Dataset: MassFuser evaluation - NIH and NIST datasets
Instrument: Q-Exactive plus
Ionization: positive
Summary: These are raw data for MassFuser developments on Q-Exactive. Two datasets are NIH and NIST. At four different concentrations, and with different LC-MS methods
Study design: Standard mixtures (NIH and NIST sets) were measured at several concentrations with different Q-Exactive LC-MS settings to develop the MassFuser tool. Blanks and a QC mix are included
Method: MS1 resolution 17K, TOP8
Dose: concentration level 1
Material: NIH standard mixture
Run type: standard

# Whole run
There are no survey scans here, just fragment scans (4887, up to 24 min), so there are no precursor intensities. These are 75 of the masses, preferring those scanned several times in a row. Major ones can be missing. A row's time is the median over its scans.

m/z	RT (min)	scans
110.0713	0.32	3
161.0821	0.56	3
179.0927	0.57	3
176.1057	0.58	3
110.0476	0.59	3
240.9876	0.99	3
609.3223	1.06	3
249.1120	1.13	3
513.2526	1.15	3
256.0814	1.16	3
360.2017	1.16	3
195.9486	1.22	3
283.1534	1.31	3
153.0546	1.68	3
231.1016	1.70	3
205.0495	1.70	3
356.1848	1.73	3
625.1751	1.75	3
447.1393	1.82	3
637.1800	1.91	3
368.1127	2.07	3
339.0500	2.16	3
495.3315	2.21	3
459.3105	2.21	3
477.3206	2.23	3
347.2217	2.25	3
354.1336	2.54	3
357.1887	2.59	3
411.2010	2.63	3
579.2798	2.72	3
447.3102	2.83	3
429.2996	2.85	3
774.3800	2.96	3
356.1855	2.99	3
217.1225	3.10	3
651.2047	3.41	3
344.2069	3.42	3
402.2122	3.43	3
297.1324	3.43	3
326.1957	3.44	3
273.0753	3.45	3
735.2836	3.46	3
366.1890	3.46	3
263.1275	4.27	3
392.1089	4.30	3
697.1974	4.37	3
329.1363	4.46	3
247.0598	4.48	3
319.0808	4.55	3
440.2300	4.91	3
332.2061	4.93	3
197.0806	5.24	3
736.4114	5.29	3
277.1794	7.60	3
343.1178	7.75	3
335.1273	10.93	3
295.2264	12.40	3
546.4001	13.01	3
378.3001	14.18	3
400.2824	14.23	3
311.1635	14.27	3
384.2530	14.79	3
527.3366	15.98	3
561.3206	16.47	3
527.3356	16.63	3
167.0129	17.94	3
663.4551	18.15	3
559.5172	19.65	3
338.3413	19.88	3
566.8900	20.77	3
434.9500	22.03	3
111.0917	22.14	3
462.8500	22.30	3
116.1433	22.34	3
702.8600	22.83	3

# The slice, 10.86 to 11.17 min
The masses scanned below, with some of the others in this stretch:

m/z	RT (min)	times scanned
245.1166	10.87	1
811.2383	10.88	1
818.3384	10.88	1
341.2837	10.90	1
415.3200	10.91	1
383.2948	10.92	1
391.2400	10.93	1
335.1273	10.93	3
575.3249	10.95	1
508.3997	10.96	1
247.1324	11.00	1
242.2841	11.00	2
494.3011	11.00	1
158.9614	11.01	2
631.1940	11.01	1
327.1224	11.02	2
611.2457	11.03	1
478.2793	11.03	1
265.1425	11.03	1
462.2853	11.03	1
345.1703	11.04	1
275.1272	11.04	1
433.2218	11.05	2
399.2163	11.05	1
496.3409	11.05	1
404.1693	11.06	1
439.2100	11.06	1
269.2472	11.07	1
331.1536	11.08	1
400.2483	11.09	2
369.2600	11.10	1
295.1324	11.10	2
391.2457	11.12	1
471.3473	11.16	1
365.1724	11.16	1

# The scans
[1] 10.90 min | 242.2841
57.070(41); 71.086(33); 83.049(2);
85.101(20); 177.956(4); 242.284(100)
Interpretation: The ion is C16H36N+. Confidence 1.00. Likely class: Organonitrogen compounds.
Assigned peaks: 242.284 C16H36N+ precursor | 85.101 C6H13+ | 71.086 C5H11+ | 57.070 C4H9+

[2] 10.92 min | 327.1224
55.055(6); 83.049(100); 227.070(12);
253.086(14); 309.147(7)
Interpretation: The ion is C19H19O5+. Confidence 1.00. Likely class: Coumarins and derivatives.
Candidates for C19H20O6 [M+H-H2O]+, with the chance of each: CC(C)=CC(=O)OC1C(O)c2c(ccc3ccc(=O)oc23)OC1(C)C, p=7% | CC(C)=CC(=O)OC1c2c(ccc3ccc(=O)oc23)OC(C)(C)C1O, p=3% | other, p=90%
Assigned peaks: 253.086 C16H13O3+ (loss of C3H6O2) | 227.070 C14H11O3+ | 83.049 C5H7O+ | 55.055 C4H7+

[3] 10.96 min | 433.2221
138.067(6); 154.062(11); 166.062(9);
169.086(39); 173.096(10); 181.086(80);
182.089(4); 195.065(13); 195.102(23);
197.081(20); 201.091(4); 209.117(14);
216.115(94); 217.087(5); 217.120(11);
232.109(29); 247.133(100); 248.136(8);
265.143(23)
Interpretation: 3,4-dimethyl-2,5-bis(3,4,5-trimethoxyphenyl)oxolane, C24H32O7, [M+H]+, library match (level 2). SMILES COc1cc(C2OC(c3cc(OC)c(OC)c(OC)c3)C(C)C2C)cc(OC)c1OC. Belongs to Lignans, neolignans and related compounds / Furanoid lignans.
Assigned peaks: 265.143 C15H21O4+ (piece *C1OC(c2cc(OC)c(OC)c(OC)c2)C(C)C1C) | 247.133 C15H19O3+ | 232.109 C14H16O3+• | 217.087 C13H13O3+ | 216.115 C14H16O2+• | 209.117 C12H17O3+ | 197.081 C10H13O4+ | 195.102 C11H15O3+ | 195.065 C10H11O4+ | 181.086 C10H13O3+ | 173.096 C12H13O+ | 169.086 C9H13O3+ (piece *c1cc(OC)c(OC)c(OC)c1) | 154.062 C8H10O3+•

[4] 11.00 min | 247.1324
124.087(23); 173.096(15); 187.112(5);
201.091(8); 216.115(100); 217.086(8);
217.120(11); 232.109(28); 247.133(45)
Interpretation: The ion is C15H19O3+. Confidence 1.00.
Assigned peaks: 247.133 C15H19O3+ precursor | 232.109 C14H16O3+• | 217.086 C13H13O3+ (loss of C2H6) | 216.115 C14H16O2+• | 201.091 C13H13O2+ (loss of C2H6O) | 187.112 C13H15O+ (loss of C2H4O2) | 173.096 C12H13O+ (loss of C3H6O2)

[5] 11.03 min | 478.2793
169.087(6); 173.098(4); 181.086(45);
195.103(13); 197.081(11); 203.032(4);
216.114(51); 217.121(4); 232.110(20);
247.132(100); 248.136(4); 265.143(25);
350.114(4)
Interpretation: Ion C26H40NO7+, likely [M+NH4]+ of C26H36O7; structure open. Confidence 0.95.
Candidates for C26H36O7 [M+NH4]+, with the chance of each: CCCOc1c(OC)cc(C2OC(c3cc(OC)c(OC)c(OC)c3)C(C)C2C)cc1OC (in silico), p=14% | other, p=86%
Assigned peaks: 265.143 C15H21O4+ | 247.132 C15H19O3+ | 232.110 C14H16O3+• | 217.121 C14H17O2+ | 216.114 C14H16O2+• | 197.081 C10H13O4+ | 195.103 C11H15O3+ | 181.086 C10H13O3+

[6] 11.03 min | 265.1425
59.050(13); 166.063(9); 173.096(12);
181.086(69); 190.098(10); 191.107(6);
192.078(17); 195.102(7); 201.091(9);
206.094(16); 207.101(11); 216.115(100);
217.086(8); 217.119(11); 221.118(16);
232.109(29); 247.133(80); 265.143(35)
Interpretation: The ion is C15H21O4+. Confidence 0.99.
Assigned peaks: 265.143 C15H21O4+ precursor | 247.133 C15H19O3+ (loss of H2O) | 232.109 C14H16O3+• | 221.118 C13H17O3+ (loss of C2H4O) | 217.086 C13H13O3+ | 216.115 C14H16O2+• | 207.101 C12H15O3+ (loss of C3H6O) | 206.094 C12H14O3+• | 201.091 C13H13O2+ | 195.102 C11H15O3+ (loss of C4H6O) | 192.078 C11H12O3+• | 191.107 C12H15O2+ (loss of C3H6O2) | 181.086 C10H13O3+ (loss of C5H8O) | 173.096 C12H13O+ (loss of C3H8O3) | 59.050 C3H7O+

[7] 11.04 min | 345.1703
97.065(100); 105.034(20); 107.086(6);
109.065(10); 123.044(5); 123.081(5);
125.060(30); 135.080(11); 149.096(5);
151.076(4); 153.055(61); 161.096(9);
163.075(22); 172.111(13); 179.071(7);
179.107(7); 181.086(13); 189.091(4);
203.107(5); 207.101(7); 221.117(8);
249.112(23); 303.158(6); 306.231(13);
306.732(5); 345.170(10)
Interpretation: The ion is C20H25O5+. Confidence 1.00.
Assigned peaks: 345.170 C20H25O5+ precursor | 303.158 C18H23O4+ (loss of C2H2O) | 249.112 C14H17O4+ (loss of C6H8O) | 221.117 C13H17O3+ | 207.101 C12H15O3+ | 203.107 C13H15O2+ | 189.091 C12H13O2+ | 181.086 C10H13O3+ | 179.107 C11H15O2+ | 179.071 C10H11O3+ | 163.075 C10H11O2+ | 161.096 C11H13O+ | 153.055 C8H9O3+ | 151.076 C9H11O2+ | 149.096 C10H13O+ | 135.080 C9H11O+ | 125.060 C7H9O2+ | 123.081 C8H11O+ | 123.044 C7H7O2+ | 109.065 C7H9O+ | 107.086 C8H11+ | 105.034 C7H5O+ | 97.065 C6H9O+

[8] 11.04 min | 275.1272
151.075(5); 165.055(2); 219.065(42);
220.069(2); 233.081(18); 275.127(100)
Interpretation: The ion is C16H19O4+. Possibly formed in the source. Confidence 1.00.
Assigned peaks: 275.127 C16H19O4+ precursor | 233.081 C13H13O4+ (loss of C3H6) | 219.065 C12H11O4+ (loss of C4H8) | 165.055 C9H9O3+ | 151.075 C9H11O2+

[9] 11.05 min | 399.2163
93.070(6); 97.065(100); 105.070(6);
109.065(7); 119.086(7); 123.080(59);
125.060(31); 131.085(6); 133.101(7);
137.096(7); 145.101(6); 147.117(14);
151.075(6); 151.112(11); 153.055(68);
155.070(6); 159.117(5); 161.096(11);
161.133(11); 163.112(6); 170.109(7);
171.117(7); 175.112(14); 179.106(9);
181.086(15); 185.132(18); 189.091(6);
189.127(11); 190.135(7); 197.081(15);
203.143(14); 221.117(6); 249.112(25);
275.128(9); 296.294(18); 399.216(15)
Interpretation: The ion is C24H31O5+. Confidence 0.98.
Assigned peaks: 399.216 C24H31O5+ precursor | 275.128 C16H19O4+ | 249.112 C14H17O4+ | 221.117 C13H17O3+ | 203.143 C14H19O+ | 197.081 C10H13O4+ | 189.127 C13H17O+ | 189.091 C12H13O2+ | 185.132 C14H17+ | 181.086 C10H13O3+ | 179.106 C11H15O2+ | 175.112 C12H15O+ | 171.117 C13H15+ | 163.112 C11H15O+ | 161.133 C12H17+ | 161.096 C11H13O+ | 159.117 C12H15+ | 155.070 C8H11O3+ | 153.055 C8H9O3+ | 151.112 C10H15O+ | 151.075 C9H11O2+ | 147.117 C11H15+ | 145.101 C11H13+ | 137.096 C9H13O+ | 133.101 C10H13+ | 131.085 C10H11+ | 125.060 C7H9O2+ | 123.080 C8H11O+ | 119.086 C9H11+ | 109.065 C7H9O+ | 105.070 C8H9+ | 97.065 C6H9O+ | 93.070 C7H9+

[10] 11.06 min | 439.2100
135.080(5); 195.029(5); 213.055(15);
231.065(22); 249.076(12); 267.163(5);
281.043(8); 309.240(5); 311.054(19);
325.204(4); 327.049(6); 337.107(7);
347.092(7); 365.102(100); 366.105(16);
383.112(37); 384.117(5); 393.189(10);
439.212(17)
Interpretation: The ion is C24H32NaO6+. This ion alone may not settle the call. Much of the strong signal is not assigned to this ion.

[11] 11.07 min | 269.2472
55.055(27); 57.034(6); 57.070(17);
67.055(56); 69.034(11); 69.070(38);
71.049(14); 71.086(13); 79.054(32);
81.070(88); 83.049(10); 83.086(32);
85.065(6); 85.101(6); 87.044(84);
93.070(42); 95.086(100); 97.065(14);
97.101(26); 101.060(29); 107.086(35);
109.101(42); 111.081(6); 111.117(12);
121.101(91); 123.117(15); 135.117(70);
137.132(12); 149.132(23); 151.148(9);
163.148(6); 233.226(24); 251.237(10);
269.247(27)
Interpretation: The ion is C17H33O2+. Confidence 1.00.
Assigned peaks: 269.247 C17H33O2+ precursor | 251.237 C17H31O+ (loss of H2O) | 233.226 C17H29+ (loss of 2 H2O) | 151.148 C11H19+ | 137.132 C10H17+ | 135.117 C10H15+ | 123.117 C9H15+ | 121.101 C9H13+ | 111.117 C8H15+ | 111.081 C7H11O+ | 109.101 C8H13+ | 107.086 C8H11+ | 101.060 C5H9O2+ | 97.101 C7H13+ | 97.065 C6H9O+ | 95.086 C7H11+ | 93.070 C7H9+ | 87.044 C4H7O2+ | 85.101 C6H13+ | 85.065 C5H9O+ | 83.086 C6H11+ | 83.049 C5H7O+ | 81.070 C6H9+ | 79.054 C6H7+ | 71.086 C5H11+ | 71.049 C4H7O+ | 69.070 C5H9+ | 69.034 C4H5O+ | 67.055 C5H7+ | 57.070 C4H9+ | 57.034 C3H5O+ | 55.055 C4H7+

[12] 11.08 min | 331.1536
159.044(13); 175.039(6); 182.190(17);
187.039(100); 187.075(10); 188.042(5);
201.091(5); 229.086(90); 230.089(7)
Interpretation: Ion C19H23O5+, likely [M+H]+ of C19H22O5; structure open. Confidence 0.99. Likely class: Coumarins and derivatives.
Candidates for C19H22O5 [M+H]+, with the chance of each: columbianetin isovalerate, CC(C)CC(=O)OC(C)(C)C1Cc2c(ccc3ccc(=O)oc23)O1, p=22% | CCC(C)C(=O)OC(C)(C)C1Cc2c(ccc3ccc(=O)oc23)O1, p=8% | other, p=70%
Assigned peaks: 229.086 C14H13O3+ | 201.091 C13H13O2+ | 187.075 C12H11O2+ | 187.039 C11H7O3+ | 175.039 C10H7O3+ | 159.044 C10H7O2+

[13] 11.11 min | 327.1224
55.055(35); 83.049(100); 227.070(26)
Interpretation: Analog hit: (8,8-dimethyl-2,10-dioxo-9H-pyrano[2,3-f]chromen-9-yl) (Z)-2-methylbut-2-enoate | CC=C(C)C(=O)OC1C(=O)c2c(ccc3ccc(=O)oc23)OC1(C)C | [M+H]+ | delta -15.9949 | -O. So [M+H]+ of C19H18O5. Likely change: one oxygen fewer (a deoxy form).
Assigned peaks: 227.070 C14H11O3+ | 83.049 C5H7O+ | 55.055 C4H7+

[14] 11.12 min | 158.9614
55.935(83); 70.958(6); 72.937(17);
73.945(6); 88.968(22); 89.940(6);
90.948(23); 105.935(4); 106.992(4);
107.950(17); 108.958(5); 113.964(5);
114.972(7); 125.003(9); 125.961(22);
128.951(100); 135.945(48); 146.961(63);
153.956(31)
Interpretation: Likely salt cluster ion. Confidence 0.80.

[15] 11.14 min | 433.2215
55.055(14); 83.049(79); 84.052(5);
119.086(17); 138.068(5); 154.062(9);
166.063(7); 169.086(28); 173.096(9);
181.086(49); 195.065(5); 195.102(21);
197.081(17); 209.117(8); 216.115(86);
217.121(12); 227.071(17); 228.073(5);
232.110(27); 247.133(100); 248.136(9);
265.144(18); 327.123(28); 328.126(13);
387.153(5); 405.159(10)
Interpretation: [M+H]+ of C24H32O7. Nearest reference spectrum 3,4-dimethyl-2,5-bis(3,4,5-trimethoxyphenyl)oxolane, COc1cc(C2OC(c3cc(OC)c(OC)c(OC)c3)C(C)C2C)cc(OC)c1OC; the fit is partial, so an isomer is as likely. Class: Lignans, neolignans and related compounds > Furanoid lignans.
Assigned peaks: 265.144 C15H21O4+ | 247.133 C15H19O3+ | 232.110 C14H16O3+• | 216.115 C14H16O2+• | 209.117 C12H17O3+ | 197.081 C10H13O4+ | 195.102 C11H15O3+ | 195.065 C10H11O4+ | 181.086 C10H13O3+ | 173.096 C12H13O+ | 169.086 C9H13O3+

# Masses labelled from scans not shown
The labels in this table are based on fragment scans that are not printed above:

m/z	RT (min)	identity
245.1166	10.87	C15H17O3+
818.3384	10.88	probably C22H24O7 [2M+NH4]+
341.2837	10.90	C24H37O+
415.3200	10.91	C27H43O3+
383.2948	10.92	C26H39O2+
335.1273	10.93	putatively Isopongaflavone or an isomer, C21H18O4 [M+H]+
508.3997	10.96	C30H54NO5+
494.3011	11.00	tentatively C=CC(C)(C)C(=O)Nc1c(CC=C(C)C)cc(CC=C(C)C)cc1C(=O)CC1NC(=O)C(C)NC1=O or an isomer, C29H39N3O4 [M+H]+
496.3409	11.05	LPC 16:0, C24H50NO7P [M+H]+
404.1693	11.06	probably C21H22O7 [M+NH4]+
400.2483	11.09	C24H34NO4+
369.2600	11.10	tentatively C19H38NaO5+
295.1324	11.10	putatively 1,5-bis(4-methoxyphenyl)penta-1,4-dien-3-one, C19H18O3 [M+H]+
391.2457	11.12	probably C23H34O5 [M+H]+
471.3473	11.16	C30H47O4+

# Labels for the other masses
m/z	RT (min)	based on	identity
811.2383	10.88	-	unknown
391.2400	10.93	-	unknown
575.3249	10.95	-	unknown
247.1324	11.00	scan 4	C15H19O3+
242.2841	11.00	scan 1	C16H36N+
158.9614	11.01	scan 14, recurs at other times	probably a salt cluster ion (perhaps background, or a peak's tail)
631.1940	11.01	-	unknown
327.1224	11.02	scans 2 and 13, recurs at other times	probably C19H18O5 [M+H]+ (perhaps background, or a peak's tail)
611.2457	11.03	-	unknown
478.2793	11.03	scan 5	probably C26H36O7 [M+NH4]+
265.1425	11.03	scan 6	C15H21O4+
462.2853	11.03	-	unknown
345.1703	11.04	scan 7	C20H25O5+
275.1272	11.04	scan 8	C16H19O4+
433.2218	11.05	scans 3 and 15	putatively 3,4-dimethyl-2,5-bis(3,4,5-trimethoxyphenyl)oxolane, C24H32O7 [M+H]+
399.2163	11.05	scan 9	C24H31O5+
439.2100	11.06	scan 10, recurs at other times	probably C24H32NaO6+ (the spectrum may be mixed) (perhaps background, or a peak's tail)
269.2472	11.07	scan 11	C17H33O2+
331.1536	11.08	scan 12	probably C19H22O5 [M+H]+
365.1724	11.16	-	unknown